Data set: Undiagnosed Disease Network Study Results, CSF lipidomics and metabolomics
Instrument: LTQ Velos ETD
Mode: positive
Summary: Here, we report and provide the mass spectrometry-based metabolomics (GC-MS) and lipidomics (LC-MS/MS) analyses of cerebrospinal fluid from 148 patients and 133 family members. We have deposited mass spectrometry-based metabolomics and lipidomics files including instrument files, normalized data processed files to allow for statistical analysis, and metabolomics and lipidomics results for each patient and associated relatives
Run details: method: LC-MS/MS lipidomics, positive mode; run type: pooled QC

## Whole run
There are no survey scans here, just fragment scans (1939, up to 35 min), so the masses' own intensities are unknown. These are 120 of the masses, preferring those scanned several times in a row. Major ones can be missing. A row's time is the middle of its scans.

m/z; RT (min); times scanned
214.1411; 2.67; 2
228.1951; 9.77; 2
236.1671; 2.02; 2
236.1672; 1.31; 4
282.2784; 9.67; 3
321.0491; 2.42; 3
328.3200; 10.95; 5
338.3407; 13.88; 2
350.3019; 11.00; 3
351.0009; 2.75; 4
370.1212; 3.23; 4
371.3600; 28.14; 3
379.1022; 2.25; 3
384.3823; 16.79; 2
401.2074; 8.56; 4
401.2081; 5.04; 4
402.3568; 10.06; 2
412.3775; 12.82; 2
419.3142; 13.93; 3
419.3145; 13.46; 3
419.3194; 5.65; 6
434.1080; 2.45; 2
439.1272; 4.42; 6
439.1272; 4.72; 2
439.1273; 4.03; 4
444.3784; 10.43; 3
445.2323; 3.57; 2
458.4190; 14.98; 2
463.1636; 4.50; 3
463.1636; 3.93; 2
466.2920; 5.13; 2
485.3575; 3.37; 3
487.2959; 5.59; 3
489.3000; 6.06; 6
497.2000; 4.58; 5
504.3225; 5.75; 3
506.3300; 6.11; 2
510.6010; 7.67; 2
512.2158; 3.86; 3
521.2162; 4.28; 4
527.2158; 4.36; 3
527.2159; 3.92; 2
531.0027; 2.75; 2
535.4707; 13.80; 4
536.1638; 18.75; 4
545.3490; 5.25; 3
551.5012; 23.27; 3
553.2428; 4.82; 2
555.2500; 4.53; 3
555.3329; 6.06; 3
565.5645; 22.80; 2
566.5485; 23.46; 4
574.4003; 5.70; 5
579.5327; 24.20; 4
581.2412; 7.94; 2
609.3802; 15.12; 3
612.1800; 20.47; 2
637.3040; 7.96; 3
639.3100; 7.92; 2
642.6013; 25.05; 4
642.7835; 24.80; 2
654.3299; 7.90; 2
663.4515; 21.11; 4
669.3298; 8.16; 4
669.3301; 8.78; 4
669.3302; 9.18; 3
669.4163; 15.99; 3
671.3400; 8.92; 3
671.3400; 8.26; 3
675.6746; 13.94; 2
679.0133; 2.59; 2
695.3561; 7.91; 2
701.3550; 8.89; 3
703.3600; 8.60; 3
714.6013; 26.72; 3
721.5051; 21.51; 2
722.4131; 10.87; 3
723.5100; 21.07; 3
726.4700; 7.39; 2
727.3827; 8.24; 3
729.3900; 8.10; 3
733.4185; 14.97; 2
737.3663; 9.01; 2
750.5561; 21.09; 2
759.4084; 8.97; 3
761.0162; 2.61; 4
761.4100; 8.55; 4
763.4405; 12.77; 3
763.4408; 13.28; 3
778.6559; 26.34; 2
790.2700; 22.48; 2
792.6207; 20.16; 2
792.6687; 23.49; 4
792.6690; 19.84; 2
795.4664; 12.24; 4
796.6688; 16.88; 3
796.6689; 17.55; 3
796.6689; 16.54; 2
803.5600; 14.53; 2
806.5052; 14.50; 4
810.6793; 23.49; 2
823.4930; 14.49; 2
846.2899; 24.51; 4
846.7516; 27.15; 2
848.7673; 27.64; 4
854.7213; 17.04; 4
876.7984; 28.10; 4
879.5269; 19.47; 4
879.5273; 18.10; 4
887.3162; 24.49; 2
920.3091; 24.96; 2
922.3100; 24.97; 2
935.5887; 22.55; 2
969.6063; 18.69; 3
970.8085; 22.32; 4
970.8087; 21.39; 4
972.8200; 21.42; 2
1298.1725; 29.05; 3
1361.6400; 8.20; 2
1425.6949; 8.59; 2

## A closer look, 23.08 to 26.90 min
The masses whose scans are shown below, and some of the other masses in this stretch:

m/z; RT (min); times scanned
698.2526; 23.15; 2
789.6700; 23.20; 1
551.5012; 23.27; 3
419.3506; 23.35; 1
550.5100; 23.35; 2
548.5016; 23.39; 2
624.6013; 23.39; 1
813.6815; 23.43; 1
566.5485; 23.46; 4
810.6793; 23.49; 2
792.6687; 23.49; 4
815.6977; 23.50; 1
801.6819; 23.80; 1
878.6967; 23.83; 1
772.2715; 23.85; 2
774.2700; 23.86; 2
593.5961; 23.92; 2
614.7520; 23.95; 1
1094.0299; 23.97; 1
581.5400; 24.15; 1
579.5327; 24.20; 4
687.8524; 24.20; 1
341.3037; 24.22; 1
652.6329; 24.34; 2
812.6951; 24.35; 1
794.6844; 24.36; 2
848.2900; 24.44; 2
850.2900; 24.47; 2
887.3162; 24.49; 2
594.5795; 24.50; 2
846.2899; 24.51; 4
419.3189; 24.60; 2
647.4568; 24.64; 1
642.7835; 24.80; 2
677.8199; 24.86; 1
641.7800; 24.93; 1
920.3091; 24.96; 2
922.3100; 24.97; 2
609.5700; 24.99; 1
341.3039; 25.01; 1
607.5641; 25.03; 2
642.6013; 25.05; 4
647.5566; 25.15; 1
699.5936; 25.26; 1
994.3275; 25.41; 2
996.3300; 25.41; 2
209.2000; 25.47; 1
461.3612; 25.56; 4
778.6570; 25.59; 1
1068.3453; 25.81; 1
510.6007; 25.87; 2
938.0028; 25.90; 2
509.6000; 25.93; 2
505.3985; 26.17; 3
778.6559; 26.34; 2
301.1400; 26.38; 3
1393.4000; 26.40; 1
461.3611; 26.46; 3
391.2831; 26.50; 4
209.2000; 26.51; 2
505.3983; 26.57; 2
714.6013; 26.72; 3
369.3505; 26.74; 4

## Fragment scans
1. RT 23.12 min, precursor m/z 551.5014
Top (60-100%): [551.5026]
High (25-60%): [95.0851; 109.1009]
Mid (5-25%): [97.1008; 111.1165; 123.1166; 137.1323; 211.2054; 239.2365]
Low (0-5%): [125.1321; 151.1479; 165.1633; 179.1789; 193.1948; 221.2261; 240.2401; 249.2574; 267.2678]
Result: The ion is C35H67O4+. Confidence 1.00. Likely class: Glycerolipids.
Peak assignments: 95.0851 C7H11+ | 97.1008 C7H13+ | 109.1009 C8H13+ | 111.1165 C8H15+ | 123.1166 C9H15+ | 125.1321 C9H17+ | 137.1323 C10H17+ | 151.1479 C11H19+ | 165.1633 C12H21+ | 211.2054 C14H27O+ | 221.2261 C16H29+ | 239.2365 C16H31O+ | 267.2678 C18H35O+ | 551.5026 C35H67O4+ (precursor)

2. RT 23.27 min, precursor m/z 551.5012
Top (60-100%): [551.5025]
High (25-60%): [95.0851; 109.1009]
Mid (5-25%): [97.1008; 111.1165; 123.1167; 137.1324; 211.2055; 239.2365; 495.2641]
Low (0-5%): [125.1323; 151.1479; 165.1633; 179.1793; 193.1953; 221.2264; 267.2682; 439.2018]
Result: The ion is C35H67O4+. Confidence 1.00. Likely class: Glycerolipids.
Peak assignments: 95.0851 C7H11+ | 97.1008 C7H13+ | 109.1009 C8H13+ | 111.1165 C8H15+ | 123.1167 C9H15+ | 137.1324 C10H17+ | 151.1479 C11H19+ | 211.2055 C14H27O+ | 221.2264 C16H29+ | 239.2365 C16H31O+ | 267.2682 C18H35O+ | 551.5025 C35H67O4+ (precursor)

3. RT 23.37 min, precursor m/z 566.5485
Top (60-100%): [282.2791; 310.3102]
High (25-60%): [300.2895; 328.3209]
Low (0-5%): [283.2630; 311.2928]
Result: C36H72NO3+; most likely C36H71NO3 as [M+H]+. No structure assigned. Confidence 0.99. Likely class: Fatty Acyls.
Peak assignments: 282.2791 C18H36NO+ | 283.2630 C18H35O2+ | 300.2895 C18H38NO2+ | 310.3102 C20H40NO+ | 328.3209 C20H42NO2+
Possible structures for C36H71NO3 [M+H]+ (probability): N-hexadecanoyl-N-(2-hydroxyethyl)octadecanamide, CCCCCCCCCCCCCCCCCC(=O)N(CCO)C(=O)CCCCCCCCCCCCCCC 6% | CCCCCCCCCCCCCCCCCC(=O)NCCOC(=O)CCCCCCCCCCCCCCC (in silico) 3% | CCCCCCCCCCCCCCCCCC(=O)OCCNC(=O)CCCCCCCCCCCCCCC (in silico) 3% | not listed 88%

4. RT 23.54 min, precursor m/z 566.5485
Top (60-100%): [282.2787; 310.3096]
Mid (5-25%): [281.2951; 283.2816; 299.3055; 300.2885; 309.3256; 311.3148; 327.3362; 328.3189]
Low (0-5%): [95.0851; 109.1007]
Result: C36H72NO3+; most likely C36H71NO3 as [M+H]+. No structure assigned. Confidence 0.97. Likely class: Fatty Acyls.
Peak assignments: 282.2787 C18H36NO+ | 300.2885 C18H38NO2+ | 310.3096 C20H40NO+
Possible structures for C36H71NO3 [M+H]+ (probability): N-hexadecanoyl-N-(2-hydroxyethyl)octadecanamide, CCCCCCCCCCCCCCCCCC(=O)N(CCO)C(=O)CCCCCCCCCCCCCCC 6% | CCCCCCCCCCCCCCCCCC(=O)NCCOC(=O)CCCCCCCCCCCCCCC (in silico) 3% | CCCCCCCCCCCCCCCCCC(=O)OCCNC(=O)CCCCCCCCCCCCCCC (in silico) 3% | not listed 88%

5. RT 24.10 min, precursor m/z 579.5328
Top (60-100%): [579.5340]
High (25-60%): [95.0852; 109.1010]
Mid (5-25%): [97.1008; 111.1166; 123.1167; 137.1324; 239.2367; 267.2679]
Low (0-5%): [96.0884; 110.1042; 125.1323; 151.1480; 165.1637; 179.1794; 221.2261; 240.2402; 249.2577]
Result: The ion is C37H71O4+. Confidence 1.00. Likely class: Glycerolipids.
Peak assignments: 95.0852 C7H11+ | 97.1008 C7H13+ | 109.1010 C8H13+ | 111.1166 C8H15+ | 123.1167 C9H15+ | 125.1323 C9H17+ | 137.1324 C10H17+ | 151.1480 C11H19+ | 165.1637 C12H21+ | 221.2261 C16H29+ | 239.2367 C16H31O+ | 249.2577 C18H33+ | 267.2679 C18H35O+ | 579.5340 C37H71O4+ (precursor)

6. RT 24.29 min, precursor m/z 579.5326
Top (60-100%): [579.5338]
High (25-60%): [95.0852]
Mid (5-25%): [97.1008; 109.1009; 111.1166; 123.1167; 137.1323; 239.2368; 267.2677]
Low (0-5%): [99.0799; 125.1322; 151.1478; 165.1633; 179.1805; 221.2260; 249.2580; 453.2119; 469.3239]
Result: The ion is C37H71O4+. Confidence 1.00. Likely class: Glycerolipids.
Peak assignments: 95.0852 C7H11+ | 97.1008 C7H13+ | 109.1009 C8H13+ | 111.1166 C8H15+ | 123.1167 C9H15+ | 125.1322 C9H17+ | 137.1323 C10H17+ | 151.1478 C11H19+ | 165.1633 C12H21+ | 221.2260 C16H29+ | 239.2368 C16H31O+ | 249.2580 C18H33+ | 267.2677 C18H35O+ | 579.5338 C37H71O4+ (precursor)

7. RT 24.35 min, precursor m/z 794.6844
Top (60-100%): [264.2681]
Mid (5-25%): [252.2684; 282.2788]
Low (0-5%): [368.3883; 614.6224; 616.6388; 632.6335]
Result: C48H92NO7+; most likely C48H93NO8 as [M+H-H2O]+. No structure assigned. Confidence 0.99. Likely class: Sphingolipids.
Peak assignments: 252.2684 C17H34N+ | 264.2681 C18H34N+ | 282.2788 C18H36NO+ | 616.6388 C42H82NO+

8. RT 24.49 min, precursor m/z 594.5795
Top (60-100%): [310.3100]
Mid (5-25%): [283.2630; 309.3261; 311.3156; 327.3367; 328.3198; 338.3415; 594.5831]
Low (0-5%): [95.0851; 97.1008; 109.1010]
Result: C38H76NO3+; most likely C38H75NO3 as [M+H]+. No structure assigned. Confidence 0.95.
Peak assignments: 95.0851 C7H11+ | 283.2630 C18H35O2+ | 310.3100 C20H40NO+ | 328.3198 C20H42NO2+ | 338.3415 C22H44NO+ | 594.5831 C38H76NO3+ (precursor)
Possible structures for C38H75NO3 [M+H]+ (probability): 2-(octadecanoylamino)ethyl octadecanoate, CCCCCCCCCCCCCCCCCC(=O)NCCOC(=O)CCCCCCCCCCCCCCCCC 18% | N-(2-hydroxyethyl)-N-octadecanoyloctadecanamide, CCCCCCCCCCCCCCCCCC(=O)N(CCO)C(=O)CCCCCCCCCCCCCCCCC 3% | not listed 79%

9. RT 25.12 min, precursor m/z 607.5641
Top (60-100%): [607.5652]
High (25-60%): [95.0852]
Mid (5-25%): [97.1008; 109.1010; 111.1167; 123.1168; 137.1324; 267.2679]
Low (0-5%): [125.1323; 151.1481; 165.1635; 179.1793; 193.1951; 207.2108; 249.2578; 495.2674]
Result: The ion is C39H75O4+. Confidence 1.00. Likely class: Glycerolipids.
Peak assignments: 95.0852 C7H11+ | 97.1008 C7H13+ | 109.1010 C8H13+ | 111.1167 C8H15+ | 123.1168 C9H15+ | 125.1323 C9H17+ | 137.1324 C10H17+ | 151.1481 C11H19+ | 165.1635 C12H21+ | 249.2578 C18H33+ | 267.2679 C18H35O+ | 607.5652 C39H75O4+ (precursor)

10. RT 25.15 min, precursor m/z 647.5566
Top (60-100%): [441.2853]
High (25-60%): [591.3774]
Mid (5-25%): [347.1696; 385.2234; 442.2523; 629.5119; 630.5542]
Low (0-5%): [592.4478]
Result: Ion formula probably C39H76NaO5+. This ion alone may not settle the call.

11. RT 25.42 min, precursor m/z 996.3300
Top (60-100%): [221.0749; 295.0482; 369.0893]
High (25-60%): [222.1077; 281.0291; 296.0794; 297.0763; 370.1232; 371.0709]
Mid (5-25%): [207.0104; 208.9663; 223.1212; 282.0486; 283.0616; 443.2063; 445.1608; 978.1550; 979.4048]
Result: Likely siloxane background ion. This scan alone may not settle the call. Confidence 0.93.

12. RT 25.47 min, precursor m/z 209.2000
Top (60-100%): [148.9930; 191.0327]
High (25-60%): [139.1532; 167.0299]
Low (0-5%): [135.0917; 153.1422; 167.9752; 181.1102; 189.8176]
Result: Ion formula probably C13H25N2+. This scan alone may not settle the call. Some main peaks are unassigned, so the spectrum may be mixed.

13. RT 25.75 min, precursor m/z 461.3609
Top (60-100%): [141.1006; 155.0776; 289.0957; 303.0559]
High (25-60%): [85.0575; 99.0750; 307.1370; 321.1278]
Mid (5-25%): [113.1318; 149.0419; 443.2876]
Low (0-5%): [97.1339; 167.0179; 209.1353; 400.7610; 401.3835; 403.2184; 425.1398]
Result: The ion is C29H49O4+. This scan alone may not settle the call. Some main peaks are unassigned, so the spectrum may be mixed.

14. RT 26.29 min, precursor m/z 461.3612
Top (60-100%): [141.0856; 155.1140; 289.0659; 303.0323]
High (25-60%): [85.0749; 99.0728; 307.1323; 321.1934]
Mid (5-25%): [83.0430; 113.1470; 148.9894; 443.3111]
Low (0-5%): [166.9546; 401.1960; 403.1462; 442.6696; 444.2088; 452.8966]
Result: Ion formula probably C29H49O4+. This ion alone may not settle the call. Some main peaks are unassigned, so the spectrum may be mixed.

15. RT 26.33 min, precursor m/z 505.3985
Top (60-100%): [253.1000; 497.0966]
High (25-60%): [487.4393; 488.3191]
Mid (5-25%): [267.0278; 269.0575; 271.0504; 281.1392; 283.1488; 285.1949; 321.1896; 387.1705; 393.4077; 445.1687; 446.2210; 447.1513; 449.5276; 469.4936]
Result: Ion formula probably C30H53N2O4+. This scan alone may not settle the call.

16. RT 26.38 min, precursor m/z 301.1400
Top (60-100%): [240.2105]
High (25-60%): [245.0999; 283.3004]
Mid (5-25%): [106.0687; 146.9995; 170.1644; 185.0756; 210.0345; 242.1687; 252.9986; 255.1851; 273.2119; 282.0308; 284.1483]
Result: The ion is C16H22NaO4+. This ion alone may not settle the call.

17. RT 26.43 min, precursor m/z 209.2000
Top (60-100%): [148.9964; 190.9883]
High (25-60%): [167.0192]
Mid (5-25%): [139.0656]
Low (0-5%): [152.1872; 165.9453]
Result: Ion formula probably C13H25N2+. This scan alone may not settle the call. Some main peaks are unassigned, so the spectrum may be mixed.

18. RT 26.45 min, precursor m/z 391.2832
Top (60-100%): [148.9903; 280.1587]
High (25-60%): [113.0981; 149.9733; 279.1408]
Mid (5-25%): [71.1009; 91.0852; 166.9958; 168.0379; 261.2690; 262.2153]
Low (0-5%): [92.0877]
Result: Ion formula probably C24H39O4+. This scan alone may not settle the call. Some main peaks are unassigned, so the spectrum may be mixed.

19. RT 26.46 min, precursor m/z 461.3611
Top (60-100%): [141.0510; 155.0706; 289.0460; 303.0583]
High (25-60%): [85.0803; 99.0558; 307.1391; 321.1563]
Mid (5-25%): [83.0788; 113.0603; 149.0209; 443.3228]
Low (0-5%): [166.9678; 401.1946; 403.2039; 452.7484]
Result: Ion formula probably C29H49O4+. This scan alone may not settle the call. Some main peaks are unassigned, so the spectrum may be mixed.

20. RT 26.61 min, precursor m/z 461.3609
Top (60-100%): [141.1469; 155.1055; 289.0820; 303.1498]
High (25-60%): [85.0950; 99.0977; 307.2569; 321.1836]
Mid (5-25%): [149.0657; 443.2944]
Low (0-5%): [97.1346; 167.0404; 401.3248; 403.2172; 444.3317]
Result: Ion formula probably C29H49O4+. This scan alone may not settle the call. Some main peaks are unassigned, so the spectrum may be mixed.

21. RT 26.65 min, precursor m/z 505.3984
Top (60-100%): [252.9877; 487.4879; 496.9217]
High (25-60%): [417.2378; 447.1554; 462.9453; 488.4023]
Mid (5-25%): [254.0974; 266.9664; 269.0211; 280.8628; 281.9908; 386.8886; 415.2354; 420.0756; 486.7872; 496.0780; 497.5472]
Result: Ion formula probably C30H53N2O4+. This scan alone may not settle the call. Some main peaks are unassigned, so the spectrum may be mixed.

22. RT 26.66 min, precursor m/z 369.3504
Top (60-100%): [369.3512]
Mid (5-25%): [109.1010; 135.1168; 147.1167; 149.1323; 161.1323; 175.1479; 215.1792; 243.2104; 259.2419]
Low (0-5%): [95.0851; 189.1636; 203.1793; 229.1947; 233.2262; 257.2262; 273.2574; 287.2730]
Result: The ion is C27H45+. Confidence 1.00. Likely class: Steroids and steroid derivatives.
Peak assignments: 95.0851 C7H11+ | 109.1010 C8H13+ | 135.1168 C10H15+ | 147.1167 C11H15+ | 149.1323 C11H17+ | 161.1323 C12H17+ | 175.1479 C13H19+ | 189.1636 C14H21+ | 203.1793 C15H23+ | 215.1792 C16H23+ | 229.1947 C17H25+ | 233.2262 C17H29+ | 243.2104 C18H27+ | 257.2262 C19H29+ | 259.2419 C19H31+ | 273.2574 C20H33+ (loss of C7H12) | 287.2730 C21H35+ (loss of C6H10) | 369.3512 C27H45+ (precursor)

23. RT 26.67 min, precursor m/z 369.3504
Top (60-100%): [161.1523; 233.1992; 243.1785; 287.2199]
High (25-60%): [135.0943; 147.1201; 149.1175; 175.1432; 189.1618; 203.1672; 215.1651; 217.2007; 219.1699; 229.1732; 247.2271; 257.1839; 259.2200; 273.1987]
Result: The ion is C27H45+. This scan alone may not settle the call. Some main peaks are unassigned, so the spectrum may be mixed.

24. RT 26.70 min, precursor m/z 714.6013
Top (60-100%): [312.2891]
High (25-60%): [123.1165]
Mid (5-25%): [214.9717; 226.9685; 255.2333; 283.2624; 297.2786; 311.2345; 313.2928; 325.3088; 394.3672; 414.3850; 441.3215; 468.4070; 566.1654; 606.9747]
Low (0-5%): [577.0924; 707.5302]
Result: Ion formula probably C45H80NO5+. Confidence 0.55.
Peak assignments: 123.1165 C9H15+ | 283.2624 C18H35O2+ | 297.2786 C19H37O2+ | 312.2891 C19H38NO2+ | 325.3088 C21H41O2+ | 394.3672 C25H48NO2+

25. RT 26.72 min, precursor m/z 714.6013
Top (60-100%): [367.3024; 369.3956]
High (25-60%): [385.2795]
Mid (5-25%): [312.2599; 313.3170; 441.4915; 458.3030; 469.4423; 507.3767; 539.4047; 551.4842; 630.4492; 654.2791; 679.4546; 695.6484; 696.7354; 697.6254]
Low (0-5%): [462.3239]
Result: Ion formula probably C45H80NO5+.

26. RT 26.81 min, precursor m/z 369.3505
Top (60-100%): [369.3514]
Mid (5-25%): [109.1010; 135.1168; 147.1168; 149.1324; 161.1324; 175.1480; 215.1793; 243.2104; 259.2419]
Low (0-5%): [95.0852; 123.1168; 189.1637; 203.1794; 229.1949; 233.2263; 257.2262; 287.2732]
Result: The ion is C27H45+. Confidence 1.00. Likely class: Steroids and steroid derivatives.
Peak assignments: 95.0852 C7H11+ | 109.1010 C8H13+ | 123.1168 C9H15+ | 135.1168 C10H15+ | 147.1168 C11H15+ | 149.1324 C11H17+ | 161.1324 C12H17+ | 175.1480 C13H19+ | 189.1637 C14H21+ | 203.1794 C15H23+ | 215.1793 C16H23+ | 229.1949 C17H25+ | 233.2263 C17H29+ | 243.2104 C18H27+ | 257.2262 C19H29+ | 259.2419 C19H31+ | 287.2732 C21H35+ (loss of C6H10) | 369.3514 C27H45+ (precursor)

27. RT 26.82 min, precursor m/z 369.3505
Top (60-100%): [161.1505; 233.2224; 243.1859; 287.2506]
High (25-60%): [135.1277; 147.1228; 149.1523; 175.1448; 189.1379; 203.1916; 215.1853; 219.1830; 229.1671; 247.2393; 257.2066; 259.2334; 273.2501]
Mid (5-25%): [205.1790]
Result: The ion is C27H45+. This scan alone may not settle the call. Some main peaks are unassigned, so the spectrum may be mixed.

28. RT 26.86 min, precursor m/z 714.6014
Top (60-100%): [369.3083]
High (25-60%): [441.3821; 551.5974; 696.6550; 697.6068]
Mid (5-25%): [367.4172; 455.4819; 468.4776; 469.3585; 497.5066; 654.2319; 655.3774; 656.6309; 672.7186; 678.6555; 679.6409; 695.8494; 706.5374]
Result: Ion formula probably C45H80NO5+. This scan alone may not settle the call.

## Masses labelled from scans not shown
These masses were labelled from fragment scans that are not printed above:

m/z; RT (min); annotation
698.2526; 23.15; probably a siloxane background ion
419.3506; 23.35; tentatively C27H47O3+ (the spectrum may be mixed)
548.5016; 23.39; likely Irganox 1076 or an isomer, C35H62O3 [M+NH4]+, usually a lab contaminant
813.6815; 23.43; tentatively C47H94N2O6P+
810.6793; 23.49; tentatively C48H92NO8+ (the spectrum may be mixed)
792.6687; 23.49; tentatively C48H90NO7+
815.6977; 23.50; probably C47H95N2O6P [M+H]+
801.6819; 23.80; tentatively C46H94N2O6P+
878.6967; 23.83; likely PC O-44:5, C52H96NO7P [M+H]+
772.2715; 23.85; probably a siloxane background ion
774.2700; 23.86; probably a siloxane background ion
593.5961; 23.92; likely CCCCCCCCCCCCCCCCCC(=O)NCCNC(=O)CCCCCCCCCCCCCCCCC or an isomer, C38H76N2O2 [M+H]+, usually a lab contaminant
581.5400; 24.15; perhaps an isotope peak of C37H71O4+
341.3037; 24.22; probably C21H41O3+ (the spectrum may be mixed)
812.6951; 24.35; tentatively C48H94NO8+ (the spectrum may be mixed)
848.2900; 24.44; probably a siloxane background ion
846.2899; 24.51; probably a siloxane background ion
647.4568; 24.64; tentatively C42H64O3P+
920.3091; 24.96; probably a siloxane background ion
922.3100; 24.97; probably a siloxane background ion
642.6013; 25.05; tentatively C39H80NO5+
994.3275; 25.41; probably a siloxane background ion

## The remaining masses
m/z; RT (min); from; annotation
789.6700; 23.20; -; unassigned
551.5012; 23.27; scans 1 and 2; C35H67O4+
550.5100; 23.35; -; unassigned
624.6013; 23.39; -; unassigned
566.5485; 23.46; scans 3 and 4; probably C36H71NO3 [M+H]+
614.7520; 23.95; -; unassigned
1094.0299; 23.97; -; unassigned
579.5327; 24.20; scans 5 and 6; C37H71O4+
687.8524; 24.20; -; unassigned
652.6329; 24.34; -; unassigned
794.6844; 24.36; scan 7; probably C48H93NO8 [M+H-H2O]+
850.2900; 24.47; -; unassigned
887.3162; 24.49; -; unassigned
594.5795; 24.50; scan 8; probably C38H75NO3 [M+H]+
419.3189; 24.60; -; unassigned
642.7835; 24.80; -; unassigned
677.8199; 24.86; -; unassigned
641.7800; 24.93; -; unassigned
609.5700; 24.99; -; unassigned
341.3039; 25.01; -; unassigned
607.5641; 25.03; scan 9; C39H75O4+
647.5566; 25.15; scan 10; tentatively C39H76NaO5+
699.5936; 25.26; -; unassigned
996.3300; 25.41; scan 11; probably a siloxane background ion
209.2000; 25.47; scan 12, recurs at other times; tentatively C13H25N2+ (the spectrum may be mixed) (perhaps background, or a peak's tail)
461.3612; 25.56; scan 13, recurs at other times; probably C29H49O4+ (the spectrum may be mixed) (perhaps background, or a peak's tail)
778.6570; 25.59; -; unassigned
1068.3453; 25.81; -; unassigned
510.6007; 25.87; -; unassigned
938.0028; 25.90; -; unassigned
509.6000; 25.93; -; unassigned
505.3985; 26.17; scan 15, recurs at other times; tentatively C30H53N2O4+ (perhaps background, or a peak's tail)
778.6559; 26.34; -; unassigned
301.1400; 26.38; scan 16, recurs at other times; probably C16H22NaO4+ (perhaps background, or a peak's tail)
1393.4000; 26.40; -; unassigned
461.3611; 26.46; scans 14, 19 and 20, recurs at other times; tentatively C29H49O4+ (the spectrum may be mixed) (perhaps background, or a peak's tail)
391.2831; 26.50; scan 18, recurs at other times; tentatively C24H39O4+ (the spectrum may be mixed) (perhaps background, or a peak's tail)
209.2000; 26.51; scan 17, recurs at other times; tentatively C13H25N2+ (the spectrum may be mixed) (perhaps background, or a peak's tail)
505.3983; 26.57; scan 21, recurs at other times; tentatively C30H53N2O4+ (the spectrum may be mixed) (perhaps background, or a peak's tail)
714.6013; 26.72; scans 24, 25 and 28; tentatively C45H80NO5+
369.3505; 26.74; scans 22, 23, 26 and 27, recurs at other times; C27H45+ (perhaps background, or a peak's tail)